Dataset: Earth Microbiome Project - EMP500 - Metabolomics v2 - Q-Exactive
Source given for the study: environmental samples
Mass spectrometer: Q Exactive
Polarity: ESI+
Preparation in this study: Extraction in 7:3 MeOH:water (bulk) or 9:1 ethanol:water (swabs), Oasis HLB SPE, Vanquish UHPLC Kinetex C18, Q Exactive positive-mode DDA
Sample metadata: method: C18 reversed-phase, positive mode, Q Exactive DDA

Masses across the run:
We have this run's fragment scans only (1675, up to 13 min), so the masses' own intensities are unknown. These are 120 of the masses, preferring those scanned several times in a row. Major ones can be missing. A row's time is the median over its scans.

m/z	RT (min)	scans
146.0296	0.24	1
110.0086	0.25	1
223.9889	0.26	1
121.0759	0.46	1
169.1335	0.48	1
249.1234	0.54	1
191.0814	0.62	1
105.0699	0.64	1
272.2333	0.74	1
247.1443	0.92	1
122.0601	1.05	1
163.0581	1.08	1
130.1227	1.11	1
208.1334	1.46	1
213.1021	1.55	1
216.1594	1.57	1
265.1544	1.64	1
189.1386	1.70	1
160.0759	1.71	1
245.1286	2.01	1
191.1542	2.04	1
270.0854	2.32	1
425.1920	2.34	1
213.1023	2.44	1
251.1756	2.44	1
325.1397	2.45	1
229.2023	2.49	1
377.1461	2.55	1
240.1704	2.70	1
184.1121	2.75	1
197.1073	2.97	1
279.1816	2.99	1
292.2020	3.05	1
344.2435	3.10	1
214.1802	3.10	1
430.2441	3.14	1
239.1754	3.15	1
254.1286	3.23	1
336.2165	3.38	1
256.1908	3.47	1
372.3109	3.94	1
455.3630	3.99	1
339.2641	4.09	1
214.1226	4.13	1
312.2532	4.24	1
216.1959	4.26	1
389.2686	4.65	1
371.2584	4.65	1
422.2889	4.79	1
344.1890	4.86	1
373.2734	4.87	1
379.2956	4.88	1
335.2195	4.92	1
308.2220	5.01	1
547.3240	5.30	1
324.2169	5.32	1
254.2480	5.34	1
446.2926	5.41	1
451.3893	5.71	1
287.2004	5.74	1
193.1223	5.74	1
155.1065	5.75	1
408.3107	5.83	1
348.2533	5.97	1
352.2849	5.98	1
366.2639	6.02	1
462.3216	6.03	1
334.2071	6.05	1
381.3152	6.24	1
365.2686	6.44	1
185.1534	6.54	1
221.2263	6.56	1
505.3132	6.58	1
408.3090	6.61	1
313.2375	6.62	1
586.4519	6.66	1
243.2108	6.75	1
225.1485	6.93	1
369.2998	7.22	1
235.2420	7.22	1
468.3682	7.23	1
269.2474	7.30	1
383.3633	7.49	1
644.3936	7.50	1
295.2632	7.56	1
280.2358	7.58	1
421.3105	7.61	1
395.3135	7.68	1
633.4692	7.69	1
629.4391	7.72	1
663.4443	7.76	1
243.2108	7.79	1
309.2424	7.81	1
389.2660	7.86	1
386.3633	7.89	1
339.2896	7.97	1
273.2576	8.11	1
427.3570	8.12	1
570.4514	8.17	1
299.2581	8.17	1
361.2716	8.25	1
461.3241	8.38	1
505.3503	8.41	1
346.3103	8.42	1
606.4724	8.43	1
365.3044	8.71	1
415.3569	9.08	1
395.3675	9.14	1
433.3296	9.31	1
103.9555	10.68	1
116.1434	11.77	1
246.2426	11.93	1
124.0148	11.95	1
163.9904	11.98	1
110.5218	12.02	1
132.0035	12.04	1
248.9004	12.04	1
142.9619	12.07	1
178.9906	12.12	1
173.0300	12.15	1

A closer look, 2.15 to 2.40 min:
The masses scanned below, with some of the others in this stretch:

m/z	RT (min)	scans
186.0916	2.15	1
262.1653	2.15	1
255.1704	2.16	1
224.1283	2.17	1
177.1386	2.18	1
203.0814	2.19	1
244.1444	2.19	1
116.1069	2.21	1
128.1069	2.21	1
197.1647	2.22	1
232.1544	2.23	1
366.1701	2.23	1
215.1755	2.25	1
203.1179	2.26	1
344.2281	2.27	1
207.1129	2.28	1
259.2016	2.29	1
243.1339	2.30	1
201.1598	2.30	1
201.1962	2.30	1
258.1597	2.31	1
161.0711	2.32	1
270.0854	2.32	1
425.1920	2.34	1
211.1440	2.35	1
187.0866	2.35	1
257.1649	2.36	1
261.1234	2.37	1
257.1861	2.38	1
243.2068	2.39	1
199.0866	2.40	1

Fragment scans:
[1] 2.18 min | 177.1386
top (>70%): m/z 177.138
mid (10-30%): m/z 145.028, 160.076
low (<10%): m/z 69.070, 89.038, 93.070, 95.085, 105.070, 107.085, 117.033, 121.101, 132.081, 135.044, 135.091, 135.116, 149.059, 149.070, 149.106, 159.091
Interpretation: Best ion formula, uncertain: C11H17N2+. This ion alone may not settle the call.

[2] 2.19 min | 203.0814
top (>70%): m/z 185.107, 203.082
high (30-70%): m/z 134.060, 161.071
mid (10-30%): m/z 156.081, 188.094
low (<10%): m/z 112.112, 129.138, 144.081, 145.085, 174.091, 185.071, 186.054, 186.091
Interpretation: Best ion formula, uncertain: C11H11N2O2+.

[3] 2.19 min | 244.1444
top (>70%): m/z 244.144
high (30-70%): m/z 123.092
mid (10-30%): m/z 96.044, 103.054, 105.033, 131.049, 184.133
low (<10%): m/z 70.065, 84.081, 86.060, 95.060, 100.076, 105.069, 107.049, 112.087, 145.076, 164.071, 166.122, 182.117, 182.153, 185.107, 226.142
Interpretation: C14H18N3O+; most likely C14H17N3O as [M+H]+. No structure assigned.
Peak assignments: 70.065 = C4H8N+; 84.081 = C5H10N+; 86.060 = C4H8NO+; 95.060 = C5H7N2+; 96.044 = C5H6NO+; 100.076 = C5H10NO+; 103.054 = C8H7+; 105.033 = C7H5O+; 105.069 = C8H9+; 107.049 = C7H7O+; 112.087 = C5H10N3+; 123.092 = C7H11N2+; 131.049 = C9H7O+; 145.076 = C9H9N2+ loss of C5H9NO; 166.122 = C10H16NO+ loss of C4H2N2; 185.107 = C12H13N2+ loss of C2H5NO; 244.144 = C14H18N3O+ (precursor)

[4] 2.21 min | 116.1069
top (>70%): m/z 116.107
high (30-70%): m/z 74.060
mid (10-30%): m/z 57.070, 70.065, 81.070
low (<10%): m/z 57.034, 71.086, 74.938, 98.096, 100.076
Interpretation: Composition C6H14NO+; not identified further.
Peak assignments: 57.034 = C3H5O+ loss of C3H9N; 57.070 = C4H9+ loss of C2H5NO; 70.065 = C4H8N+ loss of C2H6O; 71.086 = C5H11+ loss of CH3NO; 74.060 = C3H8NO+ loss of C3H6; 81.070 = C6H9+ loss of H2O + NH3; 98.096 = C6H12N+ loss of H2O; 100.076 = C5H10NO+ loss of CH4; 116.107 = C6H14NO+ (precursor)

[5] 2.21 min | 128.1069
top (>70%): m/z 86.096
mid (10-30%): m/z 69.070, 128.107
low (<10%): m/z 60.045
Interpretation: Composition C7H14NO+; not identified further. Possibly formed in the source.
Peak assignments: 60.045 = C2H6NO+ loss of C5H8; 69.070 = C5H9+ loss of C2H5NO; 86.096 = C5H12N+ loss of C2H2O; 128.107 = C7H14NO+ (precursor)

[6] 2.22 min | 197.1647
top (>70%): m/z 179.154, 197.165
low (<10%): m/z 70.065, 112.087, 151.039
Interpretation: Composition C11H21N2O+; not identified further.
Peak assignments: 70.065 = C4H8N+; 179.154 = C11H19N2+ loss of H2O; 197.165 = C11H21N2O+ (precursor)

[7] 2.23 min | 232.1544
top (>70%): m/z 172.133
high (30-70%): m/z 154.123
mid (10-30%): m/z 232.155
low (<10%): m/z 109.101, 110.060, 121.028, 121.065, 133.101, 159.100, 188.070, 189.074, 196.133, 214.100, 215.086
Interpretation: Composition C11H22NO4+; not identified further.
Peak assignments: 109.101 = C8H13+; 110.060 = C6H8NO+; 121.028 = C7H5O2+; 121.065 = C8H9O+; 133.101 = C10H13+; 154.123 = C9H16NO+ loss of C2H6O3; 172.133 = C9H18NO2+ loss of C2H4O2; 196.133 = C11H18NO2+ loss of 2 H2O; 232.155 = C11H22NO4+ (precursor)

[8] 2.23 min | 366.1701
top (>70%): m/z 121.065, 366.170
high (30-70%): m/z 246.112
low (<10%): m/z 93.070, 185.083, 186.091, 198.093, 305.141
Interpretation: Composition C22H24NO4+; not identified further.
Peak assignments: 93.070 = C7H9+; 121.065 = C8H9O+; 186.091 = C12H12NO+; 246.112 = C14H16NO3+; 366.170 = C22H24NO4+ (precursor)

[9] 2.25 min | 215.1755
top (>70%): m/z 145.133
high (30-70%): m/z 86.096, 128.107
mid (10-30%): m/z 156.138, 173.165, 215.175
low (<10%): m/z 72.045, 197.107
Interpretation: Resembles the [M+H]+ spectrum of a known compound (CCC(=O)NCCCCCNC(C)=O, m/z 201.1598); the precursor differs by +CH2. That gives C11H22N2O2 ([M+H]+). Most simply one more CH2 (methylated form or homolog), position undetermined.
Peak assignments: 72.045 = C3H6NO+; 86.096 = C5H12N+; 128.107 = C7H14NO+ loss of C4H9NO; 145.133 = C7H17N2O+ loss of C4H6O; 156.138 = C9H18NO+ loss of C2H5NO; 173.165 = C9H21N2O+ loss of C2H2O; 215.175 = C11H23N2O2+ (precursor)

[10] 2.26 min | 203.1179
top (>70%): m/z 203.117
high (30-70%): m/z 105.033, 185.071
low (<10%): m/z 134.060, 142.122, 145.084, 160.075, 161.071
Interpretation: C12H15N2O+; most likely C12H14N2O as [M+H]+. No structure assigned.
Peak assignments: 105.033 = C7H5O+ loss of C5H10N2; 134.060 = C8H8NO+ loss of C4H7N; 160.075 = C10H10NO+ loss of C2H5N; 161.071 = C9H9N2O+ loss of C3H6; 203.117 = C12H15N2O+ (precursor)

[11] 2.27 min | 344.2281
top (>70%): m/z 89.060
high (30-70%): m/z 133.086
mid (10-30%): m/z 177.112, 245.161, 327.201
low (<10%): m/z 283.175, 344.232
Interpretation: heptaethylene glycol, OCCOCCOCCOCCOCCOCCOCCO; C14H30O8, [M+NH4]+. No standard was run. Likely class: Organooxygen compounds.
Chance of each structure for C14H30O8 [M+NH4]+: heptaethylene glycol, OCCOCCOCCOCCOCCOCCOCCO 95%; none of these 5%
Peak assignments: 89.060 = C4H9O2+; 133.086 = C6H13O3+; 177.112 = C8H17O4+; 283.175 = C12H27O7+ loss of C2H7NO; 327.201 = C14H31O8+ loss of NH3; 344.232 = C14H34NO8+ (precursor)

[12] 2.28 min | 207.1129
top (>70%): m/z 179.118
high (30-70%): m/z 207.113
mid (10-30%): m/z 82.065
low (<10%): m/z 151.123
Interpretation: Composition C11H15N2O2+; not identified further.
Chance of each structure for C11H16N2O3 [M+H-H2O]+: O=C(O)C1CCCN1C(=O)C1=NCCCC1 (in silico) 13%; none of these 87%
Peak assignments: 82.065 = C5H8N+; 151.123 = C9H15N2+ loss of C2O2; 179.118 = C10H15N2O+ loss of CO; 207.113 = C11H15N2O2+ (precursor)

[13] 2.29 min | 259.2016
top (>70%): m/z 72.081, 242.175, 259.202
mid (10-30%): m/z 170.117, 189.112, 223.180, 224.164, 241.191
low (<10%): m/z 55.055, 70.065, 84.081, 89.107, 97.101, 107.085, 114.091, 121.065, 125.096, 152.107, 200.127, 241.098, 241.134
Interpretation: C13H27N2O3+; most likely C13H26N2O3 as [M+H]+. No structure assigned. Likely class: Fatty Acyls.
Chance of each structure for C13H26N2O3 [M+H]+: NCCCCNC(=O)CCCCCCCC(=O)O (in silico) 19%; none of these 81%
Peak assignments: 55.055 = C4H7+; 70.065 = C4H8N+; 72.081 = C4H10N+; 84.081 = C5H10N+; 89.107 = C4H13N2+; 97.101 = C7H13+; 107.085 = C8H11+; 114.091 = C6H12NO+; 121.065 = C8H9O+; 125.096 = C8H13O+; 170.117 = C9H16NO2+ loss of C4H11NO; 223.180 = C13H23N2O+ loss of 2 H2O; 224.164 = C13H22NO2+ loss of H2O + NH3; 241.191 = C13H25N2O2+ loss of H2O; 242.175 = C13H24NO3+ loss of NH3; 259.202 = C13H27N2O3+ (precursor)

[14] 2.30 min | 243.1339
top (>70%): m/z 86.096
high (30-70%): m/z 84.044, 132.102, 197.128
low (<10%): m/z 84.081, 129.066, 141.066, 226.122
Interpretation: C11H19N2O4+; most likely C11H18N2O4 as [M+H]+. No structure assigned. Likely class: Carboxylic acids and derivatives.
Chance of each structure for C11H18N2O4 [M+H]+: 3-(5-butan-2-yl-3,6-dioxopiperazin-2-yl)propanoic acid, CCC(C)C1NC(=O)C(CCC(=O)O)NC1=O 4%; PyroglutamylIsoleucine, CCC(C)C(NC(=O)C1CCC(=O)N1)C(=O)O 4%; Pyroglutamylleucine, CC(C)CC(NC(=O)C1CCC(=O)N1)C(=O)O 4%; none of these 88%
Peak assignments: 84.044 = C4H6NO+; 84.081 = C5H10N+; 86.096 = C5H12N+; 129.066 = C5H9N2O2+; 132.102 = C6H14NO2+; 141.066 = C6H9N2O2+; 197.128 = C10H17N2O2+ loss of CH2O2

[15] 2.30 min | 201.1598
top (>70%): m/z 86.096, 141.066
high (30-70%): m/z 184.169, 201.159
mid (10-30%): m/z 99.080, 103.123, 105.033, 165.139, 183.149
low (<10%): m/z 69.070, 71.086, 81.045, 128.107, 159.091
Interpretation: C10H21N2O2+; most likely C10H20N2O2 as [M+H]+. No structure assigned.
Chance of each structure for C10H20N2O2 [M+H]+: CC(=O)CCC(=O)NCCCCCN (in silico) 13%; none of these 87%
Peak assignments: 69.070 = C5H9+; 71.086 = C5H11+; 81.045 = C4H5N2+; 86.096 = C5H12N+; 99.080 = C6H11O+; 103.123 = C5H15N2+ loss of C5H6O2; 105.033 = C7H5O+; 128.107 = C7H14NO+ loss of C3H7NO; 165.139 = C10H17N2+ loss of 2 H2O; 183.149 = C10H19N2O+ loss of H2O; 201.159 = C10H21N2O2+ (precursor)

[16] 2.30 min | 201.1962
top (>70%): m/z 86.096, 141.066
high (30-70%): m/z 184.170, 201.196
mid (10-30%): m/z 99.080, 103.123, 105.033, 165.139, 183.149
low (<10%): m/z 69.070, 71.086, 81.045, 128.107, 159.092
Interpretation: C11H25N2O+; most likely C11H24N2O as [M+H]+. No structure assigned.
Chance of each structure for C11H24N2O [M+H]+: N-(5-aminopentyl)hexanamide, CCCCCC(=O)NCCCCCN (in silico) 9%; N-(5-aminopentyl)-3,3-dimethylbutanamide, CC(C)(C)CC(=O)NCCCCCN 4%; none of these 87%
Peak assignments: 69.070 = C5H9+; 71.086 = C5H11+; 86.096 = C5H12N+; 99.080 = C6H11O+; 103.123 = C5H15N2+ loss of C6H10O; 128.107 = C7H14NO+ loss of C4H11N; 184.170 = C11H22NO+ loss of NH3; 201.196 = C11H25N2O+ (precursor)

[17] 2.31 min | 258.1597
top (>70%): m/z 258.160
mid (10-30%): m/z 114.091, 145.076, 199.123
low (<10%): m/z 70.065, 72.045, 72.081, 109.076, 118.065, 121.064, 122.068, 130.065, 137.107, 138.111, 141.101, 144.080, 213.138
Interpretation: Composition C15H20N3O+; not identified further.
Peak assignments: 70.065 = C4H8N+; 72.045 = C3H6NO+; 72.081 = C4H10N+; 109.076 = C6H9N2+; 114.091 = C6H12NO+; 118.065 = C8H8N+; 121.064 = C8H9O+; 130.065 = C9H8N+; 137.107 = C8H13N2+; 141.101 = C7H13N2O+; 144.080 = C10H10N+; 145.076 = C9H9N2+; 199.123 = C13H15N2+ loss of C2H5NO; 213.138 = C14H17N2+ loss of CH3NO; 258.160 = C15H20N3O+ (precursor)

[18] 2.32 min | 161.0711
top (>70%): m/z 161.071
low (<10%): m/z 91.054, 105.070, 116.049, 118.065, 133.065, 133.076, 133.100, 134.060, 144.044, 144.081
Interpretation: C9H9N2O+; most likely C9H8N2O as [M+H]+. No structure assigned. Likely class: Indoles and derivatives.
Chance of each structure for C9H8N2O [M+H]+: 1H-indole-3-carboxamide, NC(=O)c1c[nH]c2ccccc12 19%; none of these 81%
Peak assignments: 91.054 = C7H7+ loss of C2H2N2O; 105.070 = C8H9+ loss of CN2O; 116.049 = C8H6N+ loss of CH3NO; 118.065 = C8H8N+ loss of HNCO; 133.076 = C8H9N2+ loss of CO; 134.060 = C8H8NO+ loss of HCN; 144.044 = C9H6NO+ loss of NH3; 161.071 = C9H9N2O+ (precursor)

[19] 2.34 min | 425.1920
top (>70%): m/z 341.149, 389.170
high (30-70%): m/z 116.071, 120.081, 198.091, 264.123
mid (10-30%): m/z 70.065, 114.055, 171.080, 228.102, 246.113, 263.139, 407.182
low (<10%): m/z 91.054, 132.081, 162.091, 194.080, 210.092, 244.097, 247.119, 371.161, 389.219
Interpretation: C20H29N2O8+; most likely C20H28N2O8 as [M+H]+. No structure assigned. Likely class: Carboxylic acids and derivatives.
Chance of each structure for C20H28N2O8 [M+H]+: O=C(CNC(Cc1ccccc1)C(=O)N1CCCC1C(=O)O)C(O)C(O)C(O)CO (in silico) 13%; O=C(O)C1CCCN1C(=O)C(Cc1ccccc1)NCC1(O)OC(CO)C(O)C1O (in silico) 4%; none of these 83%
Peak assignments: 70.065 = C4H8N+; 91.054 = C7H7+; 114.055 = C5H8NO2+; 116.071 = C5H10NO2+; 120.081 = C8H10N+; 132.081 = C9H10N+; 162.091 = C10H12NO+; 171.080 = C12H11O+; 198.091 = C13H12NO+; 210.092 = C14H12NO+; 228.102 = C14H14NO2+; 244.097 = C14H14NO3+; 246.113 = C14H16NO3+; 263.139 = C14H19N2O3+; 264.123 = C14H18NO4+; 341.149 = C19H21N2O4+; 371.161 = C20H23N2O5+ loss of 3 H2O; 389.170 = C20H25N2O6+ loss of 2 H2O; 407.182 = C20H27N2O7+ loss of H2O

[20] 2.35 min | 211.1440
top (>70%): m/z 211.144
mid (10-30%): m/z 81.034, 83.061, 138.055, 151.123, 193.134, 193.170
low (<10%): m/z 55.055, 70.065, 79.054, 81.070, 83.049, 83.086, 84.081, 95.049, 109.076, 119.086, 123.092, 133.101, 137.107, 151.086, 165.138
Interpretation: Composition C11H19N2O2+; not identified further.
Peak assignments: 55.055 = C4H7+; 70.065 = C4H8N+; 79.054 = C6H7+; 81.034 = C5H5O+; 81.070 = C6H9+; 83.049 = C5H7O+; 83.061 = C4H7N2+; 83.086 = C6H11+; 84.081 = C5H10N+; 95.049 = C6H7O+; 109.076 = C6H9N2+; 119.086 = C9H11+ loss of C2H8N2O2; 123.092 = C7H11N2+ loss of C4H8O2; 133.101 = C10H13+ loss of CH6N2O2; 137.107 = C8H13N2+ loss of C3H6O2; 138.055 = C7H8NO2+ loss of C4H11N; 151.086 = C8H11N2O+ loss of C3H8O; 151.123 = C9H15N2+ loss of C2H4O2; 165.138 = C10H17N2+ loss of CH2O2; 193.134 = C11H17N2O+ loss of H2O; 211.144 = C11H19N2O2+ (precursor)

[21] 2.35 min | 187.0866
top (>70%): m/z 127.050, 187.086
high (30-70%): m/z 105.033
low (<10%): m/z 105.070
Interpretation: Composition C11H11N2O+; not identified further.

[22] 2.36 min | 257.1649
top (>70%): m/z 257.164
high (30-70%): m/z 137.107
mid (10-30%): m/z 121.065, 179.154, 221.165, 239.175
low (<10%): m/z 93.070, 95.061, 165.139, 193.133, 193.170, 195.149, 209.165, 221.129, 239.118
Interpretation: C16H21N2O+; most likely C16H20N2O as [M+H]+. No structure assigned.

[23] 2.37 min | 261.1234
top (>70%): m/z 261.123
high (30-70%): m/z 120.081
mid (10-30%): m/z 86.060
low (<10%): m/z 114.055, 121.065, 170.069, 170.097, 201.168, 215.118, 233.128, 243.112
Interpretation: [M+H]+ of C14H16N2O3; probably cyclo(-L-Phe-D-6-Hyp), O=C1C(Cc2ccccc2)N=C(O)C2(O)CCCN12 or a near isomer. Likely class: Carboxylic acids and derivatives.
Peak assignments: 86.060 = C4H8NO+; 114.055 = C5H8NO2+; 120.081 = C8H10N+; 121.065 = C8H9O+; 170.069 = C7H10N2O3+•; 170.097 = C12H12N+ loss of C2H5NO3; 215.118 = C13H15N2O+ loss of CH2O2; 233.128 = C13H17N2O2+ loss of CO; 243.112 = C14H15N2O2+ loss of H2O; 261.123 = C14H17N2O3+ (precursor)

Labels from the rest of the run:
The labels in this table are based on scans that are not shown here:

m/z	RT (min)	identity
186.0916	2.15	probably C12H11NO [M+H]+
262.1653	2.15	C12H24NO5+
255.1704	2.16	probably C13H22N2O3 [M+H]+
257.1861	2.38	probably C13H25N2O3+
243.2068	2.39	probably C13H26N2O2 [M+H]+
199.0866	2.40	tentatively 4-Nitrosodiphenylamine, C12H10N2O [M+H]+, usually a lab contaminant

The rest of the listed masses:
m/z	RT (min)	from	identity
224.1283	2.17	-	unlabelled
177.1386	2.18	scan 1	tentatively C11H17N2+
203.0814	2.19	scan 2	tentatively C11H11N2O2+
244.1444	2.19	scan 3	probably C14H17N3O [M+H]+
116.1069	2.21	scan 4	C6H14NO+
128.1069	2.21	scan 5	C7H14NO+
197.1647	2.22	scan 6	C11H21N2O+
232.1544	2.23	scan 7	C11H22NO4+
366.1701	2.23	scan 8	C22H24NO4+
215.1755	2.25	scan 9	probably C11H22N2O2 [M+H]+
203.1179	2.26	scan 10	probably C12H14N2O [M+H]+
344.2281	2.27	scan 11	heptaethylene glycol, C14H30O8 [M+NH4]+, usually a lab contaminant
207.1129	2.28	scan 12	C11H15N2O2+
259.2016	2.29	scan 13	probably C13H26N2O3 [M+H]+
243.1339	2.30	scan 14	probably C11H18N2O4 [M+H]+
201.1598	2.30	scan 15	probably C10H20N2O2 [M+H]+
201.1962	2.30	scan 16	probably C11H24N2O [M+H]+
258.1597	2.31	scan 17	C15H20N3O+
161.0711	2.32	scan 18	probably C9H8N2O [M+H]+
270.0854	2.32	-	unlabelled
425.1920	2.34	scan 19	probably C20H28N2O8 [M+H]+
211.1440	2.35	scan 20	C11H19N2O2+
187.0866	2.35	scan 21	probably C11H11N2O+
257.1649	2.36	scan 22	probably C16H20N2O [M+H]+
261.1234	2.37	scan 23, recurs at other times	likely cyclo(-L-Phe-D-6-Hyp) or an isomer, C14H16N2O3 [M+H]+ (perhaps background, or a peak's tail)